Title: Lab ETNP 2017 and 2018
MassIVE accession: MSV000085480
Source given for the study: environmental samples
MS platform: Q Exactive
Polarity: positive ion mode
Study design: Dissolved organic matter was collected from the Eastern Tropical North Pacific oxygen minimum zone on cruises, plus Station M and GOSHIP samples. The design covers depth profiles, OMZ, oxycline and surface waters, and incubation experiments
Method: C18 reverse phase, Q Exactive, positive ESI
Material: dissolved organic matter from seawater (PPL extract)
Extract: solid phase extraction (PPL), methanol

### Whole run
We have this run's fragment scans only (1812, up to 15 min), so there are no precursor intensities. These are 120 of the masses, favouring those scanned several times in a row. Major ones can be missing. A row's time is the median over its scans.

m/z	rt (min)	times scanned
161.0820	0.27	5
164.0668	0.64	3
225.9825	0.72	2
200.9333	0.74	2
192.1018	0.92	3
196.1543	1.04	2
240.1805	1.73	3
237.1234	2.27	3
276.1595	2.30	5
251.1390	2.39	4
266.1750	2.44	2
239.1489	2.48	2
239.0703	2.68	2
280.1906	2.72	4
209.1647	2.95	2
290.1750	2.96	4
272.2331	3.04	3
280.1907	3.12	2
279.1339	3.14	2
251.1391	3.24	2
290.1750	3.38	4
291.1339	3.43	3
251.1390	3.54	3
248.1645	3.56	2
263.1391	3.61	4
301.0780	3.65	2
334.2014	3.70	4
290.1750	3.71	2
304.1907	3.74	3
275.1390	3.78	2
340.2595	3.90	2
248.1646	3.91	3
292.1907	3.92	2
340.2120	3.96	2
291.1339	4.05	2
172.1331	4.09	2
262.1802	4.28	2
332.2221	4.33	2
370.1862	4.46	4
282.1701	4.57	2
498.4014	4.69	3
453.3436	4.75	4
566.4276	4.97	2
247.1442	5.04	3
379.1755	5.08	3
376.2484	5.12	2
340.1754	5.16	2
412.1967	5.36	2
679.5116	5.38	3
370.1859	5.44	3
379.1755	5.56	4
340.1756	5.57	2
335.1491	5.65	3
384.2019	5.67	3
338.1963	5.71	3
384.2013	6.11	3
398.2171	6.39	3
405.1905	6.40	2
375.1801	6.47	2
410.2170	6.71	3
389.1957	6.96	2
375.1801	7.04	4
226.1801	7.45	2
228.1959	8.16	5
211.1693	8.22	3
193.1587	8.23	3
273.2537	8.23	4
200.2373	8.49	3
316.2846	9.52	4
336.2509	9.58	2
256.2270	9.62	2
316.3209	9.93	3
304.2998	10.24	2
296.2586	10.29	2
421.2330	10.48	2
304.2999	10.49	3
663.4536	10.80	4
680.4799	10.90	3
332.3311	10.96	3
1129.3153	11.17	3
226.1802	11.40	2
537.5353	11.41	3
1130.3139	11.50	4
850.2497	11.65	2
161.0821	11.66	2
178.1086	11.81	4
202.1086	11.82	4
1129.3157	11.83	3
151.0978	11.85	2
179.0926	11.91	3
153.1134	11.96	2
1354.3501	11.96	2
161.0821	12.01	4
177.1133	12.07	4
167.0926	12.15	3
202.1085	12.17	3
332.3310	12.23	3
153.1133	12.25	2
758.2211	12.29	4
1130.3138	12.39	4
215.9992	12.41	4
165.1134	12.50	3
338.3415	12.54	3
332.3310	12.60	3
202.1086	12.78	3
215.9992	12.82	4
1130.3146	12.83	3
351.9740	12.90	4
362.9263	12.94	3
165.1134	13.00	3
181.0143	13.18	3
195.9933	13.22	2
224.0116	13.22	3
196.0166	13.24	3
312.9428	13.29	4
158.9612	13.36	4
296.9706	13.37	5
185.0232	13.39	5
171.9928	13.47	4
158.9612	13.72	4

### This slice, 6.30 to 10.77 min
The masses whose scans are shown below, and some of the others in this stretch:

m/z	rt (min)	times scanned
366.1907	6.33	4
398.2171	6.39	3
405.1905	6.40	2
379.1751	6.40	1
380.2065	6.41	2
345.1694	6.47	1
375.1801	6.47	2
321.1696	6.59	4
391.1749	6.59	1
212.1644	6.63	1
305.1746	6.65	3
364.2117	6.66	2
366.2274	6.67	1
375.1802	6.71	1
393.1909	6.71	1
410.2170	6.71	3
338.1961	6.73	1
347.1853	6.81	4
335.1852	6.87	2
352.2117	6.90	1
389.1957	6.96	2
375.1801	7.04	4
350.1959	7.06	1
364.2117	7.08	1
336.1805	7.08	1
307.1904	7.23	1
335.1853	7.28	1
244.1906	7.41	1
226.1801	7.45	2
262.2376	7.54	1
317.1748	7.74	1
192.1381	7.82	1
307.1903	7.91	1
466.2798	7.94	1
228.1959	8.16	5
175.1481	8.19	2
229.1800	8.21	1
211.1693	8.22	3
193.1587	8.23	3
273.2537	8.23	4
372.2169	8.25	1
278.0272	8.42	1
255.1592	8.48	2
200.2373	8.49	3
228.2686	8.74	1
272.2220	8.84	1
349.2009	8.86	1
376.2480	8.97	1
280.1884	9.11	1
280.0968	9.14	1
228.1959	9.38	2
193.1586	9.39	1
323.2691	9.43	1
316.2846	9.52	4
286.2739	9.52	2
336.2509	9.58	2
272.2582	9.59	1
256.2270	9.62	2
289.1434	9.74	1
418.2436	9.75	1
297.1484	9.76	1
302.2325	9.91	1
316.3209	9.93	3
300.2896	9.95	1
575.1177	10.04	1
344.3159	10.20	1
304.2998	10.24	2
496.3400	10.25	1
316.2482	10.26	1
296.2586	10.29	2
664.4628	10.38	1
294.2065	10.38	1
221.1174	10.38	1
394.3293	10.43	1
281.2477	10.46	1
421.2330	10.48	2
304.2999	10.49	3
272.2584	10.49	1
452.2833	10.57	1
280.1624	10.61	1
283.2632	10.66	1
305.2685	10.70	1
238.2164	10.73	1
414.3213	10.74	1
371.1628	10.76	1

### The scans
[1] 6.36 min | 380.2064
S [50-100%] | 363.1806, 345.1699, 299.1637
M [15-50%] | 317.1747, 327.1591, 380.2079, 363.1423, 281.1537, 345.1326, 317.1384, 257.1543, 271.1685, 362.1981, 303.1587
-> The ion is C20H30NO6+.
Assigned peaks: 257.1543: C17H21O2+; 271.1685: C18H23O2+; 281.1537: C19H21O2+; 299.1637: C19H23O3+; 303.1587: C18H23O4+ (loss of C2H7NO2); 317.1384: C18H21O5+; 317.1747: C19H25O4+ (loss of CH5NO2); 327.1591: C20H23O4+ (loss of 2 H2O + NH3); 345.1699: C20H25O5+ (loss of H2O + NH3); 363.1806: C20H27O6+ (loss of NH3); 380.2079: C20H30NO6+ precursor

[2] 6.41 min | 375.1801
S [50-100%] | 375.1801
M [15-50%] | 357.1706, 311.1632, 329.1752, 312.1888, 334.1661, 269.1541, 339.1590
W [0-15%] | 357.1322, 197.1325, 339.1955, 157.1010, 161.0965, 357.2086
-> The ion is C21H27O6+.
Assigned peaks: 157.1010: C12H13+; 161.0965: C11H13O+; 197.1325: C15H17+; 269.1541: C18H21O2+; 311.1632: C20H23O3+ (loss of CH2O2 + H2O); 329.1752: C20H25O4+ (loss of CH2O2); 339.1590: C21H23O4+ (loss of 2 H2O); 357.1706: C21H25O5+ (loss of H2O); 375.1801: C21H27O6+ precursor

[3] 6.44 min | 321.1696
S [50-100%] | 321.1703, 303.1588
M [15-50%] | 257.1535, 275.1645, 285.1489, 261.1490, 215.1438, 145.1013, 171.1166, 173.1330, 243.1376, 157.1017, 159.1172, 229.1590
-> The ion is C18H25O5+.
Assigned peaks: 145.1013: C11H13+; 157.1017: C12H13+; 159.1172: C12H15+; 171.1166: C13H15+; 173.1330: C13H17+; 215.1438: C15H19O+; 229.1590: C16H21O+ (loss of C2H4O4); 243.1376: C16H19O2+ (loss of C2H6O3); 257.1535: C17H21O2+ (loss of CH2O2 + H2O); 261.1490: C16H21O3+ (loss of C2H4O2); 275.1645: C17H23O3+ (loss of CH2O2); 285.1489: C18H21O3+ (loss of 2 H2O); 303.1588: C18H23O4+ (loss of H2O); 321.1703: C18H25O5+ precursor

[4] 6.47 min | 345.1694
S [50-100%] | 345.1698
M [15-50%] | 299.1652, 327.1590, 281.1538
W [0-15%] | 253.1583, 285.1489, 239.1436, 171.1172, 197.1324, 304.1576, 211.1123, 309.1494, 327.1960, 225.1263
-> The ion is C20H25O5+.
Assigned peaks: 171.1172: C13H15+; 197.1324: C15H17+; 211.1123: C15H15O+; 239.1436: C17H19O+; 253.1583: C18H21O+ (loss of C2H4O4); 281.1538: C19H21O2+ (loss of CH2O2 + H2O); 285.1489: C18H21O3+ (loss of C2H4O2); 299.1652: C19H23O3+ (loss of CH2O2); 309.1494: C20H21O3+ (loss of 2 H2O); 327.1590: C20H23O4+ (loss of H2O); 345.1698: C20H25O5+ precursor

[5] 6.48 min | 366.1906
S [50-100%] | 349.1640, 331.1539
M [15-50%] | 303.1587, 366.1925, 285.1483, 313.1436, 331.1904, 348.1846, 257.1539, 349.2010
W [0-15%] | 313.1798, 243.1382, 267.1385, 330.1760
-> Ion C19H28NO6+, likely [M+NH4]+ of C19H24O6; structure open.
Assigned peaks: 243.1382: C16H19O2+; 257.1539: C17H21O2+; 267.1385: C18H19O2+; 285.1483: C18H21O3+; 303.1587: C18H23O4+ (loss of CH5NO2); 313.1436: C19H21O4+ (loss of 2 H2O + NH3); 331.1539: C19H23O5+ (loss of H2O + NH3); 349.1640: C19H25O6+ (loss of NH3); 366.1925: C19H28NO6+ precursor

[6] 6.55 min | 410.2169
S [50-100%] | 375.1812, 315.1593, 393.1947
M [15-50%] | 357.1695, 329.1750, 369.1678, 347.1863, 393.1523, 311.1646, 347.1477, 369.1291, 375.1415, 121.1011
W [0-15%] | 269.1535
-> Ion C21H32NO7+, likely [M+NH4]+ of C21H28O7; structure open.
Assigned peaks: 121.1011: C9H13+; 269.1535: C18H21O2+; 311.1646: C20H23O3+; 315.1593: C19H23O4+; 329.1750: C20H25O4+; 347.1477: C19H23O6+; 347.1863: C20H27O5+ (loss of CH5NO2); 357.1695: C21H25O5+ (loss of 2 H2O + NH3); 375.1812: C21H27O6+ (loss of H2O + NH3)

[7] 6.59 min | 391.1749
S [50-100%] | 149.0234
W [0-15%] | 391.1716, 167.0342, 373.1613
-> Ion C21H27O7+, likely [M+H]+ of C21H26O7; structure open.
Chance of each structure for C21H26O7 [M+H]+: Salvinorin B, COC(=O)C1CC(O)C(=O)C2C1(C)CCC1C(=O)OC(c3ccoc3)CC12C 24%; C=C1CC23CC1(O)CCC2C12C=COC(O1)C(C)(C(=O)OC)C2C3C(=O)OC 10%; CCOC(=O)C1CC(O)CC2C1C1CC3(OC(c4ccoc4)CC23C)C(=O)O1 6%; other 60%
Assigned peaks: 149.0234: C8H5O3+; 167.0342: C8H7O4+; 391.1716: C21H27O7+ precursor

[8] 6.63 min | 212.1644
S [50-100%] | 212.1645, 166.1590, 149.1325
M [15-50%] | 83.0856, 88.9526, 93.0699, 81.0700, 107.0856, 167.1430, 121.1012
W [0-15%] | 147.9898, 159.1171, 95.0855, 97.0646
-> The ion is C12H22NO2+.
Assigned peaks: 81.0700: C6H9+; 83.0856: C6H11+; 93.0699: C7H9+; 95.0855: C7H11+; 97.0646: C6H9O+; 107.0856: C8H11+; 121.1012: C9H13+ (loss of C3H9NO2); 149.1325: C11H17+ (loss of CH5NO2); 159.1171: C12H15+ (loss of 2 H2O + NH3); 166.1590: C11H20N+ (loss of CH2O2); 167.1430: C11H19O+ (loss of CH3NO); 212.1645: C12H22NO2+ precursor

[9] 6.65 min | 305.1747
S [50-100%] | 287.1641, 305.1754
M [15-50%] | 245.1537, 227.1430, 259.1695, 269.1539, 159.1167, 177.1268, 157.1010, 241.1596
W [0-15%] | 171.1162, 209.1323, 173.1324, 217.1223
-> The ion is C18H25O4+.
Chance of each structure for C18H24O4 [M+H]+: 1-(3,5,7-triacetyl-1-adamantyl)ethanone, CC(=O)C12CC3(C(C)=O)CC(C(C)=O)(C1)CC(C(C)=O)(C2)C3 4%; CC12CCC34CC3(CC(=O)O)C(=O)CCC4C1(C)CCC2=O 4%; CC1CCC2C3=C1C(=O)OC3(O)C1(C)CC(=O)CC1CC2C 3%; other 89%
Assigned peaks: 157.1010: C12H13+; 159.1167: C12H15+; 171.1162: C13H15+; 173.1324: C13H17+; 177.1268: C12H17O+; 209.1323: C16H17+; 217.1223: C14H17O2+ (loss of C4H8O2); 227.1430: C16H19O+ (loss of C2H6O3); 241.1596: C17H21O+ (loss of CH2O2 + H2O); 245.1537: C16H21O2+ (loss of C2H4O2); 259.1695: C17H23O2+ (loss of CH2O2); 269.1539: C18H21O2+ (loss of 2 H2O); 287.1641: C18H23O3+ (loss of H2O); 305.1754: C18H25O4+ precursor

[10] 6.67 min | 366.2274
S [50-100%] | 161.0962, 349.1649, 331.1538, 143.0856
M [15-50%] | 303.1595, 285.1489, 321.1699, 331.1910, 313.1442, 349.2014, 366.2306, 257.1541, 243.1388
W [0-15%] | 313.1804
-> Ion C20H32NO5+, likely [M+NH4]+ of C20H28O5; structure open.
Assigned peaks: 143.0856: C11H11+; 161.0962: C11H13O+; 257.1541: C17H21O2+; 285.1489: C18H21O3+; 303.1595: C18H23O4+; 313.1804: C20H25O3+ (loss of 2 H2O + NH3); 321.1699: C18H25O5+ (loss of C2H7N); 331.1910: C20H27O4+ (loss of H2O + NH3); 349.2014: C20H29O5+ (loss of NH3); 366.2306: C20H32NO5+ precursor

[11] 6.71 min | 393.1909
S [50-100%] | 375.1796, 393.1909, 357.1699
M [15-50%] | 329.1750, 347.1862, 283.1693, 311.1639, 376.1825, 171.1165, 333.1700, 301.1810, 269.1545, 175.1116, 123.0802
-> Comes out with scan 6, and together they fit one molecule, C21H28O7, as [M+NH4]+ there and [M+H]+ here. That would make the ion C21H29O7+.
Assigned peaks: 123.0802: C8H11O+; 171.1165: C13H15+; 175.1116: C12H15O+; 269.1545: C18H21O2+; 283.1693: C19H23O2+; 301.1810: C19H25O3+ (loss of C2H4O4); 311.1639: C20H23O3+; 329.1750: C20H25O4+ (loss of CH2O2 + H2O); 333.1700: C19H25O5+ (loss of C2H4O2); 347.1862: C20H27O5+ (loss of CH2O2); 357.1699: C21H25O5+ (loss of 2 H2O); 375.1796: C21H27O6+ (loss of H2O); 393.1909: C21H29O7+ precursor

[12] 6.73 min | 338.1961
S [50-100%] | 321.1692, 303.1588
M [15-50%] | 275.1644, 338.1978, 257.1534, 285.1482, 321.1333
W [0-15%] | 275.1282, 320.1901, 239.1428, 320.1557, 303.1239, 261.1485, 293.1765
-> Ion C18H28NO5+, likely [M+NH4]+ of C18H24O5; structure open.
Assigned peaks: 239.1428: C17H19O+; 257.1534: C17H21O2+; 261.1485: C16H21O3+ (loss of C2H7NO2); 275.1282: C16H19O4+; 275.1644: C17H23O3+ (loss of CH5NO2); 285.1482: C18H21O3+ (loss of 2 H2O + NH3); 303.1588: C18H23O4+ (loss of H2O + NH3); 321.1692: C18H25O5+ (loss of NH3); 338.1978: C18H28NO5+ precursor

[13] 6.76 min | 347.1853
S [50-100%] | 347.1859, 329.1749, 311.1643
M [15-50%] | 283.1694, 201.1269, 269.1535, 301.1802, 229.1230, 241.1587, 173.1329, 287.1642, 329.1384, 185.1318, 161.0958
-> The ion is C20H27O5+.
Assigned peaks: 161.0958: C11H13O+; 173.1329: C13H17+; 185.1318: C14H17+; 201.1269: C14H17O+; 229.1230: C15H17O2+; 241.1587: C17H21O+; 269.1535: C18H21O2+ (loss of C2H6O3); 283.1694: C19H23O2+ (loss of CH2O2 + H2O); 287.1642: C18H23O3+ (loss of C2H4O2); 301.1802: C19H25O3+ (loss of CH2O2); 311.1643: C20H23O3+ (loss of 2 H2O); 329.1749: C20H25O4+ (loss of H2O); 347.1859: C20H27O5+ precursor

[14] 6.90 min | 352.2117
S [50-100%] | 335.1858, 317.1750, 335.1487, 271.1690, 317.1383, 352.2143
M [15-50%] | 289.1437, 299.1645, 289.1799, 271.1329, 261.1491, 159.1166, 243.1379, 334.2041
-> Neutral losses: NH3 to 335.1858, H2O + NH3 to 317.1750, C3H9NO2 to 261.1491. By mass alone: 159.1166 C12H15+.

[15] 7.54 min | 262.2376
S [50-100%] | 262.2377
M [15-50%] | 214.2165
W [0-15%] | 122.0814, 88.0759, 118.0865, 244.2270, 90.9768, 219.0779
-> Ion C14H32NO3+, likely [M+H]+ of C14H31NO3; structure open.
Chance of each structure for C14H31NO3 [M+H]+: N,N-bis(2-hydroxyethyl)decan-1-amine oxide, CCCCCCCCCC[N+]([O-])(CCO)CCO 22%; other 78%
Assigned peaks: 88.0759: C4H10NO+; 118.0865: C5H12NO2+; 122.0814: C4H12NO3+; 214.2165: C13H28NO+ (loss of CH4O2); 244.2270: C14H30NO2+ (loss of H2O); 262.2377: C14H32NO3+ precursor

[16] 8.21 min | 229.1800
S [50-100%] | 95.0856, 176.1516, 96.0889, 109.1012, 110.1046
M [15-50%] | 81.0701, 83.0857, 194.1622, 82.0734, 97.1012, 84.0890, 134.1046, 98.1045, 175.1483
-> Ion C13H25O3+, likely [M+H]+ of C13H24O3; structure open. Some main peaks are unassigned, so the spectrum may be mixed.

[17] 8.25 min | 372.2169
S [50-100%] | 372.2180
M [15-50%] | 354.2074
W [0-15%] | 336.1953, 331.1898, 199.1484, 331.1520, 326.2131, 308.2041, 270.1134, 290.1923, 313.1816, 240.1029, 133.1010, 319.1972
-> The ion is C22H30NO4+.
Assigned peaks: 133.1010: C10H13+; 199.1484: C15H19+; 240.1029: C15H14NO2+; 270.1134: C16H16NO3+; 331.1898: C20H27O4+ (loss of C2H3N); 336.1953: C22H26NO2+ (loss of 2 H2O); 354.2074: C22H28NO3+ (loss of H2O); 372.2180: C22H30NO4+ precursor

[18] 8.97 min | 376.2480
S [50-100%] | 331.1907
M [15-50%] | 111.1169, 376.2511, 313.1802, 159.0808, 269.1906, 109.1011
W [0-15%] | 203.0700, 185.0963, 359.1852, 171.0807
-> The ion is C22H34NO4+.
Assigned peaks: 109.1011: C8H13+; 111.1169: C8H15+; 159.0808: C11H11O+; 171.0807: C12H11O+; 185.0963: C13H13O+; 203.0700: C12H11O3+; 269.1906: C19H25O+; 313.1802: C20H25O3+; 331.1907: C20H27O4+ (loss of C2H7N); 376.2511: C22H34NO4+ precursor

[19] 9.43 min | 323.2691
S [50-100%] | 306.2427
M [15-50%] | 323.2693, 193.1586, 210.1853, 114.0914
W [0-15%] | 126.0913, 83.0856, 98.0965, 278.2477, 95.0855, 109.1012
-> The ion is C19H35N2O2+.
Assigned peaks: 83.0856: C6H11+; 95.0855: C7H11+; 98.0965: C6H12N+; 109.1012: C8H13+; 114.0914: C6H12NO+; 126.0913: C7H12NO+; 193.1586: C13H21O+; 210.1853: C13H24NO+; 278.2477: C18H32NO+ (loss of CH3NO); 306.2427: C19H32NO2+ (loss of NH3); 323.2693: C19H35N2O2+ precursor

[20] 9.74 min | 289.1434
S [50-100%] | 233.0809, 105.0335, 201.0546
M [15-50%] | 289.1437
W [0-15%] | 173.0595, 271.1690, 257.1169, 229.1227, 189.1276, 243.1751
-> The ion is C17H21O4+.
Assigned peaks: 105.0335: C7H5O+; 173.0595: C11H9O2+; 189.1276: C13H17O+; 201.0546: C12H9O3+ (loss of C5H12O); 229.1227: C15H17O2+ (loss of C2H4O2); 233.0809: C13H13O4+ (loss of C4H8); 257.1169: C16H17O3+ (loss of CH4O); 289.1437: C17H21O4+ precursor

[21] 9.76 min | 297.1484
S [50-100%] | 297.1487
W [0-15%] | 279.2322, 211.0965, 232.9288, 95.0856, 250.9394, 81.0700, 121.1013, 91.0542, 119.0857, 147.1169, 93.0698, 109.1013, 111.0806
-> The ion is C19H21O3+.
Assigned peaks: 81.0700: C6H9+; 91.0542: C7H7+; 93.0698: C7H9+; 95.0856: C7H11+; 109.1013: C8H13+; 111.0806: C7H11O+; 119.0857: C9H11+; 121.1013: C9H13+; 147.1169: C11H15+; 297.1487: C19H21O3+ precursor

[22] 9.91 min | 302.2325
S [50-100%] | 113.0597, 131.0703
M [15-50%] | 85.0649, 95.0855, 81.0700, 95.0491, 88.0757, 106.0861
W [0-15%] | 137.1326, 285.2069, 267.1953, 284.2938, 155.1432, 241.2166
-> The ion is C16H32NO4+.
Assigned peaks: 81.0700: C6H9+; 85.0649: C5H9O+; 95.0491: C6H7O+; 95.0855: C7H11+; 113.0597: C6H9O2+; 131.0703: C6H11O3+; 137.1326: C10H17+; 155.1432: C10H19O+; 241.2166: C15H29O2+ (loss of CH3NO2); 267.1953: C16H27O3+ (loss of H2O + NH3); 285.2069: C16H29O4+ (loss of NH3)

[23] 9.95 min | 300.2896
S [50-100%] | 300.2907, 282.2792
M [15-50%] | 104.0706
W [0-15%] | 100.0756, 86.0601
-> C18H37NO2, [M+H]+: SPB 18:1;O2 or an isomer (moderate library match).
Assigned peaks: 282.2792: C18H36NO+ (loss of H2O); 300.2907: C18H38NO2+ precursor

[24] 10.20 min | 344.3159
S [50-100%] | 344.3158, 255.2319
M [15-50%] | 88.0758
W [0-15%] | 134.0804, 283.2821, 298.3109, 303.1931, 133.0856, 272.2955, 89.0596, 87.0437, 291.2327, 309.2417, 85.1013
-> Ion C20H42NO3+, likely [M+H]+ of C20H41NO3; structure open.
Chance of each structure for C20H41NO3 [M+H]+: CCCCCCCCCCCCCCCCNC(C(=O)O)C(C)O 28%; other 72%
Assigned peaks: 85.1013: C6H13+; 87.0437: C4H7O2+; 88.0758: C4H10NO+; 134.0804: C5H12NO3+; 255.2319: C16H31O2+ (loss of C4H11NO); 272.2955: C17H38NO+ (loss of C3H4O2); 298.3109: C19H40NO+ (loss of CH2O2); 344.3158: C20H42NO3+ precursor

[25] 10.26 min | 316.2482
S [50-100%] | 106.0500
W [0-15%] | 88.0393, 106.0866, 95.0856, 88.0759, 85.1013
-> Level 2: C17H33NO4 | [M+H]+ | C(CCCCCCCC)CCCCC(=O)NC(CO)C(=O)O Chain isomers are possible.
Assigned peaks: 85.1013: C6H13+; 88.0393: C3H6NO2+; 95.0856: C7H11+; 106.0500: C3H8NO3+

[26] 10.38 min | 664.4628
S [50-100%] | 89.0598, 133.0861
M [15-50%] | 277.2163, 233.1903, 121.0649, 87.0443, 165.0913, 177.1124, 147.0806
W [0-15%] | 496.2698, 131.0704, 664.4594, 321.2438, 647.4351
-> Ion C34H66NO11+, likely [M+NH4]+ of C34H62O11; structure open.
Chance of each structure for C34H62O11 [M+NH4]+: Oxtoxynol-10, CC(C)(C)CC(C)(C)c1ccc(OCCOCCOCCOCCOCCOCCOCCOCCOCCOCCO)cc1 48%; CCCCCCCCc1ccc(OCCOCCOCCOCCOCCOCCOCCOCCOCCOCCO)cc1 10%; other 42%
Assigned peaks: 87.0443: C4H7O2+; 89.0598: C4H9O2+; 121.0649: C8H9O+; 131.0704: C6H11O3+; 133.0861: C6H13O3+; 147.0806: C10H11O+; 165.0913: C10H13O2+; 177.1124: C8H17O4+; 233.1903: C16H25O+; 277.2163: C18H29O2+; 647.4351: C34H63O11+ (loss of NH3); 664.4594: C34H66NO11+ precursor

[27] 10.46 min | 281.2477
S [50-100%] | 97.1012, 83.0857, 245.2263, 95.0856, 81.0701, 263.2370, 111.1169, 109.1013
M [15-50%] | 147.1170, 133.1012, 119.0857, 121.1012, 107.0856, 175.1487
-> The ion is C18H33O2+. Class: Fatty Acyls.
Assigned peaks: 81.0701: C6H9+; 83.0857: C6H11+; 95.0856: C7H11+; 97.1012: C7H13+; 107.0856: C8H11+; 109.1013: C8H13+; 111.1169: C8H15+; 119.0857: C9H11+; 121.1012: C9H13+; 133.1012: C10H13+; 147.1170: C11H15+; 245.2263: C18H29+ (loss of 2 H2O); 263.2370: C18H31O+ (loss of H2O)

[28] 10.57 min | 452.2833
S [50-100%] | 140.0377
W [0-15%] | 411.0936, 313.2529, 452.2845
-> Ion C25H42NO4S+, likely [M+H]+ of C25H41NO4S; structure open.
Chance of each structure for C25H41NO4S [M+H]+: CCC=CCC=CCC=CCC=CCC=CCCCCCC(=O)N(C)CCS(=O)(=O)O (in silico) 14%; other 86%
Assigned peaks: 140.0377: C3H10NO3S+; 313.2529: C22H33O+; 452.2845: C25H42NO4S+ precursor

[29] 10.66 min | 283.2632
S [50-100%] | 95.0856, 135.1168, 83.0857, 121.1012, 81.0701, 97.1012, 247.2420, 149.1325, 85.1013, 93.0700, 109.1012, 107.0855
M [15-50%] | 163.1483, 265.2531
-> The ion is C18H35O2+.
Assigned peaks: 81.0701: C6H9+; 83.0857: C6H11+; 85.1013: C6H13+; 93.0700: C7H9+; 95.0856: C7H11+; 97.1012: C7H13+; 107.0855: C8H11+; 109.1012: C8H13+; 121.1012: C9H13+; 135.1168: C10H15+; 149.1325: C11H17+; 247.2420: C18H31+ (loss of 2 H2O); 265.2531: C18H33O+ (loss of H2O)

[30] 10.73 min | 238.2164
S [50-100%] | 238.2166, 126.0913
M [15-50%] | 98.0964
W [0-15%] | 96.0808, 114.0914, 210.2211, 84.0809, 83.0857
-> The ion is C15H28NO+.
Assigned peaks: 83.0857: C6H11+; 84.0809: C5H10N+; 96.0808: C6H10N+; 98.0964: C6H12N+; 114.0914: C6H12NO+; 126.0913: C7H12NO+; 210.2211: C14H28N+ (loss of CO); 238.2166: C15H28NO+ precursor

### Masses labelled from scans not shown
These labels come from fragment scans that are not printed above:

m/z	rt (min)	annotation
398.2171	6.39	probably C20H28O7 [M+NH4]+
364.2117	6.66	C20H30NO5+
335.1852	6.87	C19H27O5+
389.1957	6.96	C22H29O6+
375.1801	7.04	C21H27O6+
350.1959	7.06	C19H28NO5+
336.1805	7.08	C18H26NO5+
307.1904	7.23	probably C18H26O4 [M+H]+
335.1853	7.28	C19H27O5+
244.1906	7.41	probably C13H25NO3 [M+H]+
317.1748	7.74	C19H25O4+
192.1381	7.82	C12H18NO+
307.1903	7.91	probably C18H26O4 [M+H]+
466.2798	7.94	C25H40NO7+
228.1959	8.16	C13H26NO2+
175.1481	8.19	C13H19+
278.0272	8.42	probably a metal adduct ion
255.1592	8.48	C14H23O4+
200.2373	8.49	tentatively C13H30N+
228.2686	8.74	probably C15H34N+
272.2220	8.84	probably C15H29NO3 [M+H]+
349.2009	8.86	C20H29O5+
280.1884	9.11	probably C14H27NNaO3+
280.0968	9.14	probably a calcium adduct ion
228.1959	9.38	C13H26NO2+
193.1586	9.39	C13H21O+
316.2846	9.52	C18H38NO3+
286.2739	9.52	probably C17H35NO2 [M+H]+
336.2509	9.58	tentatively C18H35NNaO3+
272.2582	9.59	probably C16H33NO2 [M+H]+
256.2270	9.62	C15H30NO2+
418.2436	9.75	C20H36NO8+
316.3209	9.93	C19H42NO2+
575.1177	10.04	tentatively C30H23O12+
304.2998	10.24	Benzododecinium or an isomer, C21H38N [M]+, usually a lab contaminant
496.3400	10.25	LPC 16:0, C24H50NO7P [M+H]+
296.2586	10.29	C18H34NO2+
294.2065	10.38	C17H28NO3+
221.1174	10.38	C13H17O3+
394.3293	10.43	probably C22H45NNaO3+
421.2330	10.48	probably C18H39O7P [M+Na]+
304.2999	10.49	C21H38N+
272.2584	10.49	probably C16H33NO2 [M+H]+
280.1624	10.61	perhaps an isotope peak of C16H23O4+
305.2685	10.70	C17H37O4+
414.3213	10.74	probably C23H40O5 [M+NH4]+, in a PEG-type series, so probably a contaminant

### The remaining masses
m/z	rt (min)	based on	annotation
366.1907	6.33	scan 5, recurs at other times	probably C19H24O6 [M+NH4]+ (perhaps background, or a peak's tail)
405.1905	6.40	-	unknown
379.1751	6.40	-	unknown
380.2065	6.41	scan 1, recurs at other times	C20H30NO6+ (perhaps background, or a peak's tail)
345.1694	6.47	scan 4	C20H25O5+
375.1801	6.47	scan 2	C21H27O6+
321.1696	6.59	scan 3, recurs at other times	C18H25O5+ (perhaps background, or a peak's tail)
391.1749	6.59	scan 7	probably C21H26O7 [M+H]+
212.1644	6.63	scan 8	C12H22NO2+
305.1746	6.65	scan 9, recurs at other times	C18H25O4+ (perhaps background, or a peak's tail)
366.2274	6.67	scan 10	probably C20H28O5 [M+NH4]+
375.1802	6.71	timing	probably [M+H-H2O]+ of the molecule that gives 410.2170 (C21H28O7)
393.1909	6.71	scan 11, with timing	probably [M+H]+ of the molecule that gives 410.2170 (C21H28O7)
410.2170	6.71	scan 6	probably C21H28O7 [M+NH4]+
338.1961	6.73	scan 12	probably C18H24O5 [M+NH4]+
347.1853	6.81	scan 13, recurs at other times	C20H27O5+ (perhaps background, or a peak's tail)
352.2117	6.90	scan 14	unknown
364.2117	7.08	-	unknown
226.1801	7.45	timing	probably [M+H-H2O]+ of the molecule that gives 244.1906 (C13H25NO3)
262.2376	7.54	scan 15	probably C14H31NO3 [M+H]+
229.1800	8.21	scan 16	probably C13H24O3 [M+H]+ (the spectrum may be mixed)
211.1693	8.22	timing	probably [M+H-H2O]+ of the molecule that gives 229.1800 (C13H24O3)
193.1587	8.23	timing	probably [M+H-2H2O]+ of the molecule that gives 229.1800 (C13H24O3)
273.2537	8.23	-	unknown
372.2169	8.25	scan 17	C22H30NO4+
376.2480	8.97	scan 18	C22H34NO4+
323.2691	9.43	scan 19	C19H35N2O2+
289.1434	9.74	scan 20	C17H21O4+
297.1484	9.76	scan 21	C19H21O3+
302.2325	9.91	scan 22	C16H32NO4+
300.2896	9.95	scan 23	tentatively SPB 18:1;O2 or an isomer, C18H37NO2 [M+H]+
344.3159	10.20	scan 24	probably C20H41NO3 [M+H]+
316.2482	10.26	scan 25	putatively CCCCCCCCCCCCCC(=O)NC(CO)C(=O)O or an isomer, C17H33NO4 [M+H]+
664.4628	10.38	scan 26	probably C34H62O11 [M+NH4]+
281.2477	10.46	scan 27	C18H33O2+
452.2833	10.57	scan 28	probably C25H41NO4S [M+H]+
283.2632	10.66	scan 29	C18H35O2+
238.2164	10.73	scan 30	C15H28NO+
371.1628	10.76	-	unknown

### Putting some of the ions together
- At 6.71 min, 3 masses probably come from one molecule, C21H28O7: 410.2170 [M+NH4]+, 393.1909 [M+H]+ and 375.1802 [M+H-H2O]+.
- At 7.41 min, 2 masses probably come from one molecule, C13H25NO3: 244.1906 [M+H]+ and 226.1801 [M+H-H2O]+.
- At 8.21 min, 3 masses probably come from one molecule, C13H24O3: 229.1800 [M+H]+, 211.1693 [M+H-H2O]+ and 193.1587 [M+H-2H2O]+.